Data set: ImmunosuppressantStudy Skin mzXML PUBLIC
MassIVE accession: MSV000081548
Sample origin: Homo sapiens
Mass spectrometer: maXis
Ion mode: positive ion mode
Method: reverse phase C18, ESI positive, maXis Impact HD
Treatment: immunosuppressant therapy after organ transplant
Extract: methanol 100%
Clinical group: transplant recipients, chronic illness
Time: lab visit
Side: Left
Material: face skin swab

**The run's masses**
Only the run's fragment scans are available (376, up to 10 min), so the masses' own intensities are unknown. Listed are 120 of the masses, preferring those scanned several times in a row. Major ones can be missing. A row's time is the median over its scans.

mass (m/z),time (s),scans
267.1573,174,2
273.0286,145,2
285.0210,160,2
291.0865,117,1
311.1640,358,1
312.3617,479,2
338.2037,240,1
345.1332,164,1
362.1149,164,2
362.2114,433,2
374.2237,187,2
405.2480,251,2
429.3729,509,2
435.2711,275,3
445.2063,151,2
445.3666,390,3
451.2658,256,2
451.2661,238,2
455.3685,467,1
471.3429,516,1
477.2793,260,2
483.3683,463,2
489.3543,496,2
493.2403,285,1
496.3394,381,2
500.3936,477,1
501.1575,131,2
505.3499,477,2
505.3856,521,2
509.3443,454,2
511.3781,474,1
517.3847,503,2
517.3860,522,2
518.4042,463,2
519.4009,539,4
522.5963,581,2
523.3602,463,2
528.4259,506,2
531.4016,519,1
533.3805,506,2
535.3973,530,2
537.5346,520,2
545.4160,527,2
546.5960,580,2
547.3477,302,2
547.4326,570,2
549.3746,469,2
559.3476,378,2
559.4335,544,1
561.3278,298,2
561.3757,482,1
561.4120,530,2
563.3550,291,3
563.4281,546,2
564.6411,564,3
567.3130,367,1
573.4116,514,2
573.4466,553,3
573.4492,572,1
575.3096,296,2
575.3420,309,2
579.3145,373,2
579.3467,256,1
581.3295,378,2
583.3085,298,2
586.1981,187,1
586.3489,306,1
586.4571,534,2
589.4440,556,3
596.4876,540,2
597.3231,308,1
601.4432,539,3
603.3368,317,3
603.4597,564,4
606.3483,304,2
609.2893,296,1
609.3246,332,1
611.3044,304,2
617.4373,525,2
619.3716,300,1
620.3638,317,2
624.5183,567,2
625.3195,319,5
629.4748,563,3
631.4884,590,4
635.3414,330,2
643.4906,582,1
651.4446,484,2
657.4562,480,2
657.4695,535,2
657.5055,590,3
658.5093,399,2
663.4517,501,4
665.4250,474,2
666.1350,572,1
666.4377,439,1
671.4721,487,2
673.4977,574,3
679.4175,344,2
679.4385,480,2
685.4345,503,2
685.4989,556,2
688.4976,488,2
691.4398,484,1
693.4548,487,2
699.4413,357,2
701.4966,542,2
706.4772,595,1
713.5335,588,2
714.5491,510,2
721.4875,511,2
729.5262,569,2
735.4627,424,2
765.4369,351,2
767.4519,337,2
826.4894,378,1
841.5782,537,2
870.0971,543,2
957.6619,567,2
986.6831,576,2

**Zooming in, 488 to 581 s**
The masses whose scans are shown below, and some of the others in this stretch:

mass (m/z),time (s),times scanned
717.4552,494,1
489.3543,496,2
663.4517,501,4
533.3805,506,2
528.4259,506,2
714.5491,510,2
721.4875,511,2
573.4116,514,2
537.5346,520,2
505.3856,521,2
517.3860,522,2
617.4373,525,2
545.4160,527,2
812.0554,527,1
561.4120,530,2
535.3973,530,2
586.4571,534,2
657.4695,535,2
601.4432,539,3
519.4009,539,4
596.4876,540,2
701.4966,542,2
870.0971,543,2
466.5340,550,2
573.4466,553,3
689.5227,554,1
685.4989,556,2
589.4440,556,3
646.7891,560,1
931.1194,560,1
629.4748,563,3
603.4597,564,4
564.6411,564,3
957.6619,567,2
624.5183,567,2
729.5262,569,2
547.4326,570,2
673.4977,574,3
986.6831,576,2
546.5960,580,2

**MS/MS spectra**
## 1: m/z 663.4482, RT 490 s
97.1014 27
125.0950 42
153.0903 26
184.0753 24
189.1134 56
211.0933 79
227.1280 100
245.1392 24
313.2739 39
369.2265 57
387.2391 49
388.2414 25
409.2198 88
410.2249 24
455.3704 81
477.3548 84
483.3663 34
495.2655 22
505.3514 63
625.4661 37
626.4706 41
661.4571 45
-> By mass alone: 97.1014 C7H13+. Formula: undetermined. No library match.

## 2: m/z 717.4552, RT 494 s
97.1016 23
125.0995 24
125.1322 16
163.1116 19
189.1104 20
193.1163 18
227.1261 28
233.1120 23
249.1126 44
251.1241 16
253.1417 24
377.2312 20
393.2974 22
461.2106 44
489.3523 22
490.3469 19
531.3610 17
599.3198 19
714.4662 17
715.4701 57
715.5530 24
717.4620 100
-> By mass alone: 125.1322 C9H17+, 97.1016 C7H13+. Formula: undetermined. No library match.

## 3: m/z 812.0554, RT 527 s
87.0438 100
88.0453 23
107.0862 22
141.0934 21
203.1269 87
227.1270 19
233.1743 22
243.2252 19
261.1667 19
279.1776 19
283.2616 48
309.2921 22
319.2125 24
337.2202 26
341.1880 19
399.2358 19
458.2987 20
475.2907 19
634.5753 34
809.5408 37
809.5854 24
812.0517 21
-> By mass alone: 107.0862 C8H11+, 87.0438 C4H7O2+. Formula: undetermined. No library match.

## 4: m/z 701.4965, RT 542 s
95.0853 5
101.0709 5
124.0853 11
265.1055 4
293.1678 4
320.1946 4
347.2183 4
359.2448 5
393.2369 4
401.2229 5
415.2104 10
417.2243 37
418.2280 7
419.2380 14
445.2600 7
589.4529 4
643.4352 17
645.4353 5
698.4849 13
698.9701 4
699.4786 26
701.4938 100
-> Neutral losses: C4H8 to 645.4353. By mass alone: 101.0709 C4H9N2O+, 95.0853 C7H11+. Formula: undetermined. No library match.

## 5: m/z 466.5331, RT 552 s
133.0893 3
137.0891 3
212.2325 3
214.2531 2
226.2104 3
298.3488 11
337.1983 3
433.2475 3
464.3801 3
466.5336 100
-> Ion formula probably C32H68N+.

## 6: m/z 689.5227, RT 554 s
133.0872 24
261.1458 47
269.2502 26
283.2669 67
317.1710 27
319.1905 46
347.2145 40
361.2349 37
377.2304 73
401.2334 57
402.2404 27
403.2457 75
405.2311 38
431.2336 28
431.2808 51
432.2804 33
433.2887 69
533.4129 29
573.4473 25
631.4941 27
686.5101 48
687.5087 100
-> Ion formula probably C37H74N2O7P+.

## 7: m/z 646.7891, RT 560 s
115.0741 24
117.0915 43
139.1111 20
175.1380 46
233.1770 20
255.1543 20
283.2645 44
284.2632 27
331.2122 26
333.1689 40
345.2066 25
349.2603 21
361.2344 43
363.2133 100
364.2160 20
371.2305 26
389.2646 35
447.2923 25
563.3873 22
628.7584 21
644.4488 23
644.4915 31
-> By mass alone: 117.0915 C6H13O2+. Formula: undetermined. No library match.

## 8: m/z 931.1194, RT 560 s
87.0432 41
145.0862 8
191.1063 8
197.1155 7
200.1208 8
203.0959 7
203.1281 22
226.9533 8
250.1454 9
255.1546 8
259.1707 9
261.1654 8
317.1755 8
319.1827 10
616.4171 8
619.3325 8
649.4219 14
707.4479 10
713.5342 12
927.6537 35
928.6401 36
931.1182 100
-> By mass alone: 145.0862 C7H13O3+, 87.0432 C4H7O2+. Formula: undetermined. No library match.

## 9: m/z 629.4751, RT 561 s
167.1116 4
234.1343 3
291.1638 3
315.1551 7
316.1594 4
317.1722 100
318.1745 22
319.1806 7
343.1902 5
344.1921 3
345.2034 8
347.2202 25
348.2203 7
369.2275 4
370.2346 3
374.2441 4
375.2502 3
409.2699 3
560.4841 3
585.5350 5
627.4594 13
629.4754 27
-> Ion formula probably C37H66NaO6+. This ion alone may not settle the call.
Peak assignments:
- 315.1551 = C17H24NaO4+
- 317.1722 = C17H26NaO4+
- 345.2034 = C19H30NaO4+
- 629.4754 = C37H66NaO6+ precursor

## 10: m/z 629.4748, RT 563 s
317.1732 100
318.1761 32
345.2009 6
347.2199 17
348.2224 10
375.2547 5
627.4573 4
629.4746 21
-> Tentatively CCCCCCCCCCCCCCC(O)C1CCC(C2CCC(C(O)CCCCCCCCC3=CC(C)OC3=O)O2)O1 or a related isomer (C37H66O6, [M+Na]+). Likely class: Fatty Acyls. This ion alone may not settle the call.
Peak assignments:
- 375.2547 = C23H35O4+
- 629.4746 = C37H66NaO6+ precursor

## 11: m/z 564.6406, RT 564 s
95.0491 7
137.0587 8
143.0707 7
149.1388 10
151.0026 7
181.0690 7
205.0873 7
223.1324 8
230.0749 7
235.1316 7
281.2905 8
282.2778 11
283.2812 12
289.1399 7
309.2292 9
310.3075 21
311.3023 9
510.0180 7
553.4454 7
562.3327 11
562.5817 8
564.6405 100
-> Ion formula probably C39H82N+. This scan alone may not settle the call.

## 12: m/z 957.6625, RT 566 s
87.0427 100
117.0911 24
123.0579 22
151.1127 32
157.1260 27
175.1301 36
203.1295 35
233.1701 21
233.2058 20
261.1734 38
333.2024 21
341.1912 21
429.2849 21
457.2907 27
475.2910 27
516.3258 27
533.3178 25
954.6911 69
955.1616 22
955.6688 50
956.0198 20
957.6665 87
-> By mass alone: 151.1127 C10H15O+. Formula: undetermined. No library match.

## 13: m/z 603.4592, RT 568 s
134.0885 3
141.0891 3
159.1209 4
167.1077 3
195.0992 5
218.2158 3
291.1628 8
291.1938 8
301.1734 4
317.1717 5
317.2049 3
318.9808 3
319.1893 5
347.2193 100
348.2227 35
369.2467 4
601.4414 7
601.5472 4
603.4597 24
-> Ion formula probably C37H63O6+. This scan alone may not settle the call.

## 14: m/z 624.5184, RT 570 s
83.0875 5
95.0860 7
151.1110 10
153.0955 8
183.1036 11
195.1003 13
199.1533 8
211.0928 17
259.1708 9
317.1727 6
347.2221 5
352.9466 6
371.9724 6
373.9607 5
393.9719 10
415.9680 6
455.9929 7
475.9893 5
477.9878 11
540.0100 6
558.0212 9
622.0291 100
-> Elutes with scan 10, and together they fit one molecule, C37H66O6, as [M+Na]+ there and [M+NH4]+ here. So this ion is probably C37H70NO6+.

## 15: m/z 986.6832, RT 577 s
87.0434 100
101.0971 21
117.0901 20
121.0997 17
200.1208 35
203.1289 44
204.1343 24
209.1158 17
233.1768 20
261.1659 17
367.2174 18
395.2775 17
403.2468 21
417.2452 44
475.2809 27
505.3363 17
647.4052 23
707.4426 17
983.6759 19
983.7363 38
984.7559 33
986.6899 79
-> By mass alone: 101.0971 C6H13O+, 87.0434 C4H7O2+. Formula: undetermined. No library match.

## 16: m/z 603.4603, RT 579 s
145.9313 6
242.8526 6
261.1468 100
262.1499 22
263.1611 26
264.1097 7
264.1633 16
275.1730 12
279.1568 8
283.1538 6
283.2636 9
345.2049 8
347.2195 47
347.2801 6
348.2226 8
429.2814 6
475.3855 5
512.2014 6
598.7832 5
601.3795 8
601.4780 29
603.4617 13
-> Ion formula probably C37H63O6+. This scan alone may not settle the call.

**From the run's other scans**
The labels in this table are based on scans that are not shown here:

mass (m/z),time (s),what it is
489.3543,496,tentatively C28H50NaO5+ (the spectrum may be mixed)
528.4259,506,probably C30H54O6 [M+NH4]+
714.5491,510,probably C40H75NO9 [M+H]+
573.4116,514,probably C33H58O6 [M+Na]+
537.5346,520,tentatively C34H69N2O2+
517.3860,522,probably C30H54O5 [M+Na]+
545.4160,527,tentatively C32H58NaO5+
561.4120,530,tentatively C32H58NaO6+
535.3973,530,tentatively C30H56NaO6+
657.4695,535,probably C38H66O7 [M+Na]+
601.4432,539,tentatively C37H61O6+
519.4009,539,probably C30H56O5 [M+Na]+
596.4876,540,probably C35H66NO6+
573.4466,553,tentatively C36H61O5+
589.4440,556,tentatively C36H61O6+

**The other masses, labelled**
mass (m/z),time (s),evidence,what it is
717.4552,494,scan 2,unknown
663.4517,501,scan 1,unknown
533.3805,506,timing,probably [M+Na]+ of the molecule that gives 528.4259 (C30H54O6)
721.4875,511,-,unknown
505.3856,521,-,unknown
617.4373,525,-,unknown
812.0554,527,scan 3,unknown
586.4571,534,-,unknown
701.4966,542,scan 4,unknown
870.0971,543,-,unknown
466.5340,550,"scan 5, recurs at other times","tentatively C32H68N+ (perhaps background, or a peak's tail)"
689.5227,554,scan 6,tentatively C37H74N2O7P+
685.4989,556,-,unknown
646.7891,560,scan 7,unknown
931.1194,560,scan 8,unknown
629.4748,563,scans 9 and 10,"tentatively CCCCCCCCCCCCCCC(O)C1CCC(C2CCC(C(O)CCCCCCCCC3=CC(C)OC3=O)O2)O1 or an isomer, C37H66O6 [M+Na]+"
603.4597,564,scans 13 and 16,tentatively C37H63O6+
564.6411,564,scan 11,tentatively C39H82N+
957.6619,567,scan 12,unknown
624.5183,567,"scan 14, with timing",probably [M+NH4]+ of the molecule that gives 629.4748 (C37H66O6)
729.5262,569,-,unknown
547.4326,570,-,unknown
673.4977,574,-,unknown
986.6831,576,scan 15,unknown
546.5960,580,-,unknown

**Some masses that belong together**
- At 506 s, 2 masses probably come from one molecule, C30H54O6: 528.4259 [M+NH4]+ and 533.3805 [M+Na]+.
- At 563 s, 2 masses probably come from one molecule, tentatively CCCCCCCCCCCCCCC(O)C1CCC(C2CCC(C(O)CCCCCCCCC3=CC(C)OC3=O)O2)O1 or an isomer (C37H66O6): 629.4748 [M+Na]+ and 624.5183 [M+NH4]+.